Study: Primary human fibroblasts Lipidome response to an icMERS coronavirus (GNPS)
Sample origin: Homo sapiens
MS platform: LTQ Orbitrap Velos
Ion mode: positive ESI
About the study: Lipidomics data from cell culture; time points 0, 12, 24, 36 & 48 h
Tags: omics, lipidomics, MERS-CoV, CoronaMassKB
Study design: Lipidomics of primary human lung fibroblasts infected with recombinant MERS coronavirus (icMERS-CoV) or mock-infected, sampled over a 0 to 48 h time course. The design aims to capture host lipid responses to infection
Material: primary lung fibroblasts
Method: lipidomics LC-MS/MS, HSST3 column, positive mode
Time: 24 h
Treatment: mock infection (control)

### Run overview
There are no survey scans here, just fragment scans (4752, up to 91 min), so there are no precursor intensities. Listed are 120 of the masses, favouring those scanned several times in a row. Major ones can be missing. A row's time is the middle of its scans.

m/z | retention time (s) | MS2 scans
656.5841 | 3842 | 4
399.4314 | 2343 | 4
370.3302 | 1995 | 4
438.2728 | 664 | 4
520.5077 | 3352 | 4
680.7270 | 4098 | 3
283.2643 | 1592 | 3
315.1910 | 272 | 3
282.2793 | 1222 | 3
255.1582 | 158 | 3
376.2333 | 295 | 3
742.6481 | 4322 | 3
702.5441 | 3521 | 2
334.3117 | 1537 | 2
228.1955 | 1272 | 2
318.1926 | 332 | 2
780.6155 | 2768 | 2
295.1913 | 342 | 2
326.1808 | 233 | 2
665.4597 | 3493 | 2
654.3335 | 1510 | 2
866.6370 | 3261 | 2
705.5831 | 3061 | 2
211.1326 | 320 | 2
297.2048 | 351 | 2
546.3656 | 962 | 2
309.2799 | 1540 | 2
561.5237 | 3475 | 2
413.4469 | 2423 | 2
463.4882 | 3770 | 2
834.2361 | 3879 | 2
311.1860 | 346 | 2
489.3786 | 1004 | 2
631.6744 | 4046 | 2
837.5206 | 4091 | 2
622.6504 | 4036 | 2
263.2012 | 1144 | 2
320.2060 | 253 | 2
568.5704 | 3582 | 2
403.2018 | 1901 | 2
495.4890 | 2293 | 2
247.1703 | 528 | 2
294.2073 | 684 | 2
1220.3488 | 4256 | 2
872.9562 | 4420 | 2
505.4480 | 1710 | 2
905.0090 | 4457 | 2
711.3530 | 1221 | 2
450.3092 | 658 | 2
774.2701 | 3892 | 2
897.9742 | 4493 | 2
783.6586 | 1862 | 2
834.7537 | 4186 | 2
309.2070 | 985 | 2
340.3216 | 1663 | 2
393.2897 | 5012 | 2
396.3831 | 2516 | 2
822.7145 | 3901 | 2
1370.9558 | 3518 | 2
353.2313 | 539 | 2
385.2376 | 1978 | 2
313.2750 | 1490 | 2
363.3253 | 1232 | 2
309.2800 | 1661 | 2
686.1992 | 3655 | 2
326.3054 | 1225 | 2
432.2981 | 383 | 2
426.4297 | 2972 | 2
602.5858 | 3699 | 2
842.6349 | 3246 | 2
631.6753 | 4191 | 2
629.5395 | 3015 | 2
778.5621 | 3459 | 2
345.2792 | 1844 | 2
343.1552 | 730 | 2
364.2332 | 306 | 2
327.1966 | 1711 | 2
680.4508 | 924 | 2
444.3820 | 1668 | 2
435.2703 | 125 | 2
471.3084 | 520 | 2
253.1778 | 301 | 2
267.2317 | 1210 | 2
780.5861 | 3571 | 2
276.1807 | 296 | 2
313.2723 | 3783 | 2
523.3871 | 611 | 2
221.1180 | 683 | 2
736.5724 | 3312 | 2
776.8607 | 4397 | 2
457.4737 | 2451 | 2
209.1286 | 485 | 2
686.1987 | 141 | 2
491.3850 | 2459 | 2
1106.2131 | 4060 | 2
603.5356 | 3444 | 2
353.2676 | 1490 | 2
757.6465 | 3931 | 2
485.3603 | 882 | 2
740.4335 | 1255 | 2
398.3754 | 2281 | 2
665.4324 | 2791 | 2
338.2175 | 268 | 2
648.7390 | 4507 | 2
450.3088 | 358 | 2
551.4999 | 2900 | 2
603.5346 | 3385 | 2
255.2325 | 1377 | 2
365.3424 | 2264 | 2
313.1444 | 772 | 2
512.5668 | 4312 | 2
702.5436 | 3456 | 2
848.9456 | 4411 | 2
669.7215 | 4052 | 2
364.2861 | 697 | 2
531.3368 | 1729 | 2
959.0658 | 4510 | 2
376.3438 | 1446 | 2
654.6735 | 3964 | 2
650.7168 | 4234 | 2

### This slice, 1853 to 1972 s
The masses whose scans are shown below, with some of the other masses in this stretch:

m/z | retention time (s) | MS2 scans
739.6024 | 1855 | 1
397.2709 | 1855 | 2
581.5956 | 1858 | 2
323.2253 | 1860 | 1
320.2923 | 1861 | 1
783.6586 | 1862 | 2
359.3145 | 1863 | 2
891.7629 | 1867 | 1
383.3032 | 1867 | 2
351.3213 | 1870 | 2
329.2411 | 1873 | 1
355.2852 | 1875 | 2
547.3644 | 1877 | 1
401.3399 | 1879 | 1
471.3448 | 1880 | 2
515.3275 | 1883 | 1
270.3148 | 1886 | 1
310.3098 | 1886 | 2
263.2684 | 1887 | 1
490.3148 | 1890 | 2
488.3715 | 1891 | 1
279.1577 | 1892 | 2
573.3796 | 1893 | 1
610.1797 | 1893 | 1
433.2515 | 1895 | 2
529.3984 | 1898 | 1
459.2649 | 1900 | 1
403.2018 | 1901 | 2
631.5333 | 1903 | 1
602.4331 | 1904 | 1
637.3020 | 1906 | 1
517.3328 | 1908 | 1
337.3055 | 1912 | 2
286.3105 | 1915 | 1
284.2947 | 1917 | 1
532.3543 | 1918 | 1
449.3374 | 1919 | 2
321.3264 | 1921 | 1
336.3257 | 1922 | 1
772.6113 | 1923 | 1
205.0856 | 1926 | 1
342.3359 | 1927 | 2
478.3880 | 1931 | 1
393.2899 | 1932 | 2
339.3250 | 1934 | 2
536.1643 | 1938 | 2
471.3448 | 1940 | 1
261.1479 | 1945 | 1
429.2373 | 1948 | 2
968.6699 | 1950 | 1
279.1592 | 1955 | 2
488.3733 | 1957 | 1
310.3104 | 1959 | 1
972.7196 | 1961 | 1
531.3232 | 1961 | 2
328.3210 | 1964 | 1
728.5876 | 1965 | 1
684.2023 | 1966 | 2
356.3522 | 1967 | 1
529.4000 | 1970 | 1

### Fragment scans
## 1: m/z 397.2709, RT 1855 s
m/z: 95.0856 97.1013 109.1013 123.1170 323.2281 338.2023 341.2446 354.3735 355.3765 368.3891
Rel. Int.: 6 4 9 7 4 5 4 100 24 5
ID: Small ions: 123.1170 C9H15+, 109.1013 C8H13+, 95.0856 C7H11+.

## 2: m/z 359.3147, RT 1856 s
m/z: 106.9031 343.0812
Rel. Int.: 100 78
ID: The ion is C21H43O4+. A better scan would help confirm this.

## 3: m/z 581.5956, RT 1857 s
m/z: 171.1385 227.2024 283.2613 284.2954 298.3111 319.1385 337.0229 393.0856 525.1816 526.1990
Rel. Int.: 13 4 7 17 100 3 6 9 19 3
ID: Candidate ion formulas, none certain: C37H77N2O2+ 0.27.

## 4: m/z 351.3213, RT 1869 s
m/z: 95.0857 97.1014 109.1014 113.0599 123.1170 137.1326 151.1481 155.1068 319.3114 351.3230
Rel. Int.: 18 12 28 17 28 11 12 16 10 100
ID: Small ions: 137.1326 C10H17+, 123.1170 C9H15+, 109.1014 C8H13+, 97.1014 C7H13+, 95.0857 C7H11+.

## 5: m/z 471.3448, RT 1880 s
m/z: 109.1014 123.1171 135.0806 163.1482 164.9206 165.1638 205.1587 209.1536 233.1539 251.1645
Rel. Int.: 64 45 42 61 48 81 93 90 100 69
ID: Ion C30H47O4+, likely [M+H]+ of C30H46O4; structure open.
Fragment ions: 251.1645 C15H23O3+; 233.1539 C15H21O2+; 209.1536 C13H21O2+; 205.1587 C14H21O+; 165.1638 C12H21+; 163.1482 C12H19+; 135.0806 C9H11O+; 123.1171 C9H15+; 109.1014 C8H13+

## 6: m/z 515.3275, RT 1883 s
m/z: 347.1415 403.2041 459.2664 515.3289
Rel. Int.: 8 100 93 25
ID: Ion C31H48O4P+, likely [M+H]+ of C31H47O4P; structure open.
Fragment ions: 515.3289 precursor; 459.2664 C27H40O4P+ (C4H8 lost); 403.2041 C23H32O4P+ (C8H16 lost); 347.1415 C19H24O4P+ (C12H24 lost)

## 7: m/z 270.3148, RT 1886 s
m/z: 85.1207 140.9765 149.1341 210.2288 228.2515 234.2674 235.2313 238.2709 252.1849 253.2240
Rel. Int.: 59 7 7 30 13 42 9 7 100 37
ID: Best ion formula, uncertain: C18H40N+. A better scan would help confirm this. Some main peaks are unassigned, so the spectrum may be mixed.

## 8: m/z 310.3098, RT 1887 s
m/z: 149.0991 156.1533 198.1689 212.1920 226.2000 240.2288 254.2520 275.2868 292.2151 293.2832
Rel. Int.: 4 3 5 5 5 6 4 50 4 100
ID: Best ion formula, uncertain: C20H40NO+.
Fragment ions: 293.2832 C20H37O+ (NH3 lost)

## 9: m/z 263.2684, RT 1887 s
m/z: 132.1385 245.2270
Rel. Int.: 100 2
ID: Best ion formula, uncertain: C14H35N2O2+. A better scan would help confirm this.
Fragment ions: 132.1385 C7H18NO+ (C7H17NO lost)

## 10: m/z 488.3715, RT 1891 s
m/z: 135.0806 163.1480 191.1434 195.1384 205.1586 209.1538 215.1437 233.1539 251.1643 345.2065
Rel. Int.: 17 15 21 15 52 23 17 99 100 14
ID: Ion C30H50NO4+, likely [M+NH4]+ of C30H46O4; structure open.
Fragment ions: 345.2065 C21H29O4+ (C9H21N lost); 251.1643 C15H23O3+; 233.1539 C15H21O2+; 215.1437 C15H19O+; 209.1538 C13H21O2+; 205.1586 C14H21O+; 195.1384 C12H19O2+; 191.1434 C13H19O+; 163.1480 C12H19+; 135.0806 C9H11O+

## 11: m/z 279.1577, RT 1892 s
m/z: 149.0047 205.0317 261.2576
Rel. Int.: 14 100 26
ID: The ion is C16H23O4+. A better scan would help confirm this. Some main peaks are unassigned, so the spectrum may be mixed.

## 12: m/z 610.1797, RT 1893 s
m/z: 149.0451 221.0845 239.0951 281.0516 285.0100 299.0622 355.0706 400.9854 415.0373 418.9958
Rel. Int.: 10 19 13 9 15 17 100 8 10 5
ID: Reads as siloxane background ion. A better scan would help confirm this.

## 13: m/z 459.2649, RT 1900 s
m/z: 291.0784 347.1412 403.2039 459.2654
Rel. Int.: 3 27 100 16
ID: Best ion formula, uncertain: C27H40O4P+.
Fragment ions: 459.2654 precursor; 403.2039 C23H32O4P+ (C4H8 lost); 347.1412 C19H24O4P+ (C8H16 lost)

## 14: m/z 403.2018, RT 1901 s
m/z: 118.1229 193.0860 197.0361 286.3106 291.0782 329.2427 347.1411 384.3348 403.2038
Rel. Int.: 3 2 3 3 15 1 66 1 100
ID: Best ion formula, uncertain: C23H32O4P+.
Chance of each structure for C23H31O4P [M+H]+: 46% Cc1cc2c(c(C(C)(C)C)c1)OP(=O)(O)Oc1c(cc(C)cc1C(C)(C)C)C2; 54% other
Fragment ions: 403.2038 precursor; 347.1411 C19H24O4P+ (C4H8 lost); 291.0782 C15H16O4P+ (C8H16 lost); 197.0361 C9H10O3P+

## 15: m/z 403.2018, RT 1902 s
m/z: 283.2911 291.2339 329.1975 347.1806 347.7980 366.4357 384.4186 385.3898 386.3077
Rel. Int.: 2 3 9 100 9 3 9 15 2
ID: Candidate ion formulas, none certain: C23H32O4P+ 0.09.

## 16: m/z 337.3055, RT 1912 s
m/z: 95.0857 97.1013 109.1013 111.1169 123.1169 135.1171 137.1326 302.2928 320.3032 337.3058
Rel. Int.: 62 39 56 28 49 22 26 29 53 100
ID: Small ions: 137.1326 C10H17+, 135.1171 C10H15+, 123.1169 C9H15+, 111.1169 C8H15+, 109.1013 C8H13+, 97.1013 C7H13+, 95.0857 C7H11+.

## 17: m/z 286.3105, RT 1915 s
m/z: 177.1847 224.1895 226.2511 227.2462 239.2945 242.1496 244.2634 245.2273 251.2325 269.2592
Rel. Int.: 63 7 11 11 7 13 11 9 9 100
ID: Best ion formula, uncertain: C18H40NO+. A better scan would help confirm this.

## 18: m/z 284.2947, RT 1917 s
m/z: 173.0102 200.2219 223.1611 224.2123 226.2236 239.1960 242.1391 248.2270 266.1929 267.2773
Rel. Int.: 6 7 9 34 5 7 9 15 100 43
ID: Best ion formula, uncertain: C18H38NO+.

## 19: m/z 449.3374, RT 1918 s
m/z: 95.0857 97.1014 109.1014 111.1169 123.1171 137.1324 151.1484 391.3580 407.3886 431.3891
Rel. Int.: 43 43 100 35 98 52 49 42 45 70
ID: Small ions: 151.1484 C11H19+, 123.1171 C9H15+, 111.1169 C8H15+, 109.1014 C8H13+, 97.1014 C7H13+, 95.0857 C7H11+.

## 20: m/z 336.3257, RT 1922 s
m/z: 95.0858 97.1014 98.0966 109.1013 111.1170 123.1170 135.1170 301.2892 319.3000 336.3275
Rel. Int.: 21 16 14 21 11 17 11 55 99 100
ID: The ion is C22H42NO+.
Fragment ions: 336.3275 precursor; 319.3000 C22H39O+ (NH3 lost); 301.2892 C22H37+ (H2O + NH3 lost); 135.1170 C10H15+; 123.1170 C9H15+; 111.1170 C8H15+; 109.1013 C8H13+; 98.0966 C6H12N+; 97.1014 C7H13+; 95.0858 C7H11+

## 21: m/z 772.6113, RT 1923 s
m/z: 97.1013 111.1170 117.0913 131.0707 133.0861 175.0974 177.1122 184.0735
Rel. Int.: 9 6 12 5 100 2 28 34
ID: Small ions: 111.1170 C8H15+, 97.1013 C7H13+.

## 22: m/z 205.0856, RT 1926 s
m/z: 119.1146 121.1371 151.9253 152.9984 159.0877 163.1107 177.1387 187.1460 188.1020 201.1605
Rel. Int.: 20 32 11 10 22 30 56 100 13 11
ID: Best ion formula, uncertain: C12H13O3+. A better scan would help confirm this. Some main peaks are unassigned, so the spectrum may be mixed.

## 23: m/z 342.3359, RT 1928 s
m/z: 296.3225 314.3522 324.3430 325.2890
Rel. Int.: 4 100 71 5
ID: Best ion formula, uncertain: C21H44NO2+. A better scan would help confirm this. Some main peaks are unassigned, so the spectrum may be mixed.

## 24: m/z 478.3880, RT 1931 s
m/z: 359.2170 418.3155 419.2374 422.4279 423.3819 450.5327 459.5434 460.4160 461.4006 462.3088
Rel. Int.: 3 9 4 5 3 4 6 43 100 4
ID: Best ion formula, uncertain: C29H52NO4+. A better scan would help confirm this. Some main peaks are unassigned, so the spectrum may be mixed.

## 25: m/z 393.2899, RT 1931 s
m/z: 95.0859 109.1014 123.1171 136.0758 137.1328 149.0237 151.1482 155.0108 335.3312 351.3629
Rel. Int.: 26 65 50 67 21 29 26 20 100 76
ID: Small ions: 151.1482 C11H19+, 137.1328 C10H17+, 123.1171 C9H15+, 109.1014 C8H13+, 95.0859 C7H11+.

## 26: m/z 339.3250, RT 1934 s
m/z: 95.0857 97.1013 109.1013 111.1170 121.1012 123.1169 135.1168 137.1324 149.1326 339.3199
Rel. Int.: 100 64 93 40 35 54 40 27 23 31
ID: A weak lead: FA 22:1, C22H42O2, [M+H]+. A better scan would help confirm this.
Fragment ions: 149.1326 C11H17+; 137.1324 C10H17+; 135.1168 C10H15+; 123.1169 C9H15+; 121.1012 C9H13+; 111.1170 C8H15+; 109.1013 C8H13+; 97.1013 C7H13+; 95.0857 C7H11+

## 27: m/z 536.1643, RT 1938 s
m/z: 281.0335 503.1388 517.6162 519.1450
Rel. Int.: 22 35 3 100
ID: Reads as siloxane background ion. A better scan would help confirm this.

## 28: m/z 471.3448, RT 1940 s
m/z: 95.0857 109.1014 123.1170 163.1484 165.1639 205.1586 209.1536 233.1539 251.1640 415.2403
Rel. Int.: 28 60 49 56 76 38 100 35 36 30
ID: Ion C30H47O4+, likely [M+H]+ of C30H46O4; structure open.
Fragment ions: 251.1640 C15H23O3+; 233.1539 C15H21O2+; 209.1536 C13H21O2+; 205.1586 C14H21O+; 165.1639 C12H21+; 163.1484 C12H19+; 123.1170 C9H15+; 109.1014 C8H13+; 95.0857 C7H11+

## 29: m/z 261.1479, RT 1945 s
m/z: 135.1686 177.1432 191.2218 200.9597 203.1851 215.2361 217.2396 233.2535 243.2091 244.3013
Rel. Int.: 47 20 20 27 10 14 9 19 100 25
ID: The ion is C16H21O3+. A better scan would help confirm this. Some main peaks are unassigned, so the spectrum may be mixed.

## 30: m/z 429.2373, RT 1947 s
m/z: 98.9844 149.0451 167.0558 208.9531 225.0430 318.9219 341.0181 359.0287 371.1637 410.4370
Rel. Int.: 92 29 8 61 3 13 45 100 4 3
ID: Reads as siloxane background ion. A better scan would help confirm this.

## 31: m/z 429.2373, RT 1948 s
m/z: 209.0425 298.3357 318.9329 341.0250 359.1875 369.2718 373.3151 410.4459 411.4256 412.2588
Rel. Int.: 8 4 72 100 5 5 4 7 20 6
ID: Reads as siloxane background ion. A better scan would help confirm this.

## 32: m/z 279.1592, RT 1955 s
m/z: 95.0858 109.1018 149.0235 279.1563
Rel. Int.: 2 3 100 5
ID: [M+H]+ of C16H22O4; a weak lead is Dibutyl phthalate, CCCCOC(=O)c1ccccc1C(=O)OCCCC or something close to it. Class: Benzene and substituted derivatives.
Fragment ions: 279.1563 precursor; 149.0235 C8H5O3+ (C8H18O lost)

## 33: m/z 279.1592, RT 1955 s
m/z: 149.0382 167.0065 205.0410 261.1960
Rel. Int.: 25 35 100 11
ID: Best ion formula, uncertain: C16H23O4+. Some main peaks are unassigned, so the spectrum may be mixed.

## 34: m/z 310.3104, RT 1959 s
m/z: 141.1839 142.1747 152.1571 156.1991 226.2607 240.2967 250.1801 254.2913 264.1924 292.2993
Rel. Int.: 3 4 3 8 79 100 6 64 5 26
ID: Best ion formula, uncertain: C20H40NO+. A better scan would help confirm this.

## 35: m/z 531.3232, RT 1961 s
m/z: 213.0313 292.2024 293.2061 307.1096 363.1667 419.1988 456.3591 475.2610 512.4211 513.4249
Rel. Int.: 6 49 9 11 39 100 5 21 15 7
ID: Best ion formula, uncertain: C31H48O5P+.
Fragment ions: 475.2610 C27H40O5P+ (C4H8 lost); 419.1988 C23H32O5P+ (C8H16 lost); 307.1096 C16H20O4P+; 213.0313 C9H10O4P+

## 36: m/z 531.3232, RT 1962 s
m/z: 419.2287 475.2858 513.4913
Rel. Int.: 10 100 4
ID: Candidate ion formulas, none certain: C33H43N2O4+ 0.08.

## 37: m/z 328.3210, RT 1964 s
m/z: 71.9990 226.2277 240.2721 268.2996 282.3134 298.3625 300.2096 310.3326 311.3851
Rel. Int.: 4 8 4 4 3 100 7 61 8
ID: The ion is C20H42NO2+. A better scan would help confirm this.

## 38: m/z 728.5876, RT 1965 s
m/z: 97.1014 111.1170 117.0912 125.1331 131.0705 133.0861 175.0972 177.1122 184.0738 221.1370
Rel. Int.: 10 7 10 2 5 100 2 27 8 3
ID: Ion C38H82NO11+, likely [M+NH4]+ of C38H78O11; structure open. Class: Organooxygen compounds.
Chance of each structure for C38H78O11 [M+NH4]+: 61% CCCCCCCCCCCCCCCCCCOCCOCCOCCOCCOCCOCCOCCOCCOCCOCCO; 39% other
Fragment ions: 131.0705 C6H11O3+; 117.0912 C6H13O2+; 111.1170 C8H15+; 97.1014 C7H13+

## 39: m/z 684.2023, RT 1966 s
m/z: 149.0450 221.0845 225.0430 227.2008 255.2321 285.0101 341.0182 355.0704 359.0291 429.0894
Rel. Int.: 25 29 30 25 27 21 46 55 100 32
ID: Reads as siloxane background ion.

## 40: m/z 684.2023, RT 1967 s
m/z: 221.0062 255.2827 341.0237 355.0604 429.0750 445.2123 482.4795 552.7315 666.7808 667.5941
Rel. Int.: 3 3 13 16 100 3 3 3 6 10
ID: Reads as siloxane background ion. A better scan would help confirm this.

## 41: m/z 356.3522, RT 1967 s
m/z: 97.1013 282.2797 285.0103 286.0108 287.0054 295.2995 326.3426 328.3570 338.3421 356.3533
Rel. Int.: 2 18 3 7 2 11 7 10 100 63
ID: Ion C22H46NO2+, likely [M+H]+ of C22H45NO2; structure open.
Chance of each structure for C22H45NO2 [M+H]+: 16% Arachidoyl Ethanolamide, CCCCCCCCCCCCCCCCCCCC(=O)NCCO; 4% 2-(2-hydroxyethylamino)icos-3-en-1-ol, CCCCCCCCCCCCCCCCC=CC(CO)NCCO; 80% other
Fragment ions: 356.3533 precursor; 338.3421 C22H44NO+ (H2O lost); 328.3570 C21H46NO+ (CO lost); 326.3426 C21H44NO+ (CH2O lost); 295.2995 C20H39O+ (C2H7NO lost); 282.2797 C18H36NO+ (C4H10O lost)

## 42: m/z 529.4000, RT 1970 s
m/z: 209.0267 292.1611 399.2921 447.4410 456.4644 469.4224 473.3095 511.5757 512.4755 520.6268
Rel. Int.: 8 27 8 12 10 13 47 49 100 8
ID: Best ion formula, uncertain: C32H53N2O4+. A better scan would help confirm this. Some main peaks are unassigned, so the spectrum may be mixed.

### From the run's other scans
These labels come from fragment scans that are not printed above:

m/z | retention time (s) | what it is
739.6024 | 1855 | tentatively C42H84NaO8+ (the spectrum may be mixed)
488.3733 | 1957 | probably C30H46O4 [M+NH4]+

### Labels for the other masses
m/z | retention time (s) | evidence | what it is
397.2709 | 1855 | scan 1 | no label
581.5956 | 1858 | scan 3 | no label
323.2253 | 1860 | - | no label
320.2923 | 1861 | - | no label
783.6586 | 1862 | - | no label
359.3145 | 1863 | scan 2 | probably C21H43O4+
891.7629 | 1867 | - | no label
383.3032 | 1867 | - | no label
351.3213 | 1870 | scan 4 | no label
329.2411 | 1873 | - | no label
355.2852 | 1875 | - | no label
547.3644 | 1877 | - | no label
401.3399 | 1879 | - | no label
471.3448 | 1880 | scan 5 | probably C30H46O4 [M+H]+
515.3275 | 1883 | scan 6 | probably C31H47O4P [M+H]+
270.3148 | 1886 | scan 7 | tentatively C18H40N+ (the spectrum may be mixed)
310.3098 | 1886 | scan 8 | tentatively C20H40NO+
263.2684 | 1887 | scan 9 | tentatively C14H35N2O2+
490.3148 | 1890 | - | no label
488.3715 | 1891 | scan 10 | probably C30H46O4 [M+NH4]+
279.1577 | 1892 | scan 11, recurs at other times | probably C16H23O4+ (the spectrum may be mixed) (perhaps background, or a peak's tail)
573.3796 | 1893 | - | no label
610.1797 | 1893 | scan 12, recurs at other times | probably a siloxane background ion (perhaps background, or a peak's tail)
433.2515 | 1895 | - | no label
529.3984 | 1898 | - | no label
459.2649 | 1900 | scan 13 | tentatively C27H40O4P+
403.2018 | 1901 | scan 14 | tentatively C23H32O4P+
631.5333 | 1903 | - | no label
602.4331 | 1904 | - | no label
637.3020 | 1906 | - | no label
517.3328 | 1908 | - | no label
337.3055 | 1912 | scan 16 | no label
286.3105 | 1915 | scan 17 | tentatively C18H40NO+
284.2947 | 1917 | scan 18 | tentatively C18H38NO+
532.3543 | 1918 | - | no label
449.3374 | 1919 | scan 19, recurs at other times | no label (perhaps background, or a peak's tail)
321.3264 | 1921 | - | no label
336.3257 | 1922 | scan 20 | C22H42NO+
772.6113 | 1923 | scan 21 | no label
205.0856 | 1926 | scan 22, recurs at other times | tentatively C12H13O3+ (the spectrum may be mixed) (perhaps background, or a peak's tail)
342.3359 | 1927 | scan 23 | tentatively C21H44NO2+ (the spectrum may be mixed)
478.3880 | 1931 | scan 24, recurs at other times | tentatively C29H52NO4+ (the spectrum may be mixed) (perhaps background, or a peak's tail)
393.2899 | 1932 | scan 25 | no label
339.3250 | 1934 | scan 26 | tentatively FA 22:1, C22H42O2 [M+H]+
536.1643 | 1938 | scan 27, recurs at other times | probably a siloxane background ion (perhaps background, or a peak's tail)
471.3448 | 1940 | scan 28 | probably C30H46O4 [M+H]+
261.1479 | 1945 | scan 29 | probably C16H21O3+ (the spectrum may be mixed)
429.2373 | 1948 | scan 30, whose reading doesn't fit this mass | no label
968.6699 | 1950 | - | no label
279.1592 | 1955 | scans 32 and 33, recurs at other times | tentatively Dibutyl phthalate or an isomer, C16H22O4 [M+H]+, usually a lab contaminant (perhaps background, or a peak's tail)
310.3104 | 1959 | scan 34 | tentatively C20H40NO+
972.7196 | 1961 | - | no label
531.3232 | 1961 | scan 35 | tentatively C31H48O5P+
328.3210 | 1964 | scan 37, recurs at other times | probably C20H42NO2+ (perhaps background, or a peak's tail)
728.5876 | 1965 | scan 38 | probably C38H78O11 [M+NH4]+
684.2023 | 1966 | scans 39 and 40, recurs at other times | probably a siloxane background ion (perhaps background, or a peak's tail)
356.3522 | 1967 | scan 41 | probably C22H45NO2 [M+H]+
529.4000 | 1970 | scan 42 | tentatively C32H53N2O4+ (the spectrum may be mixed)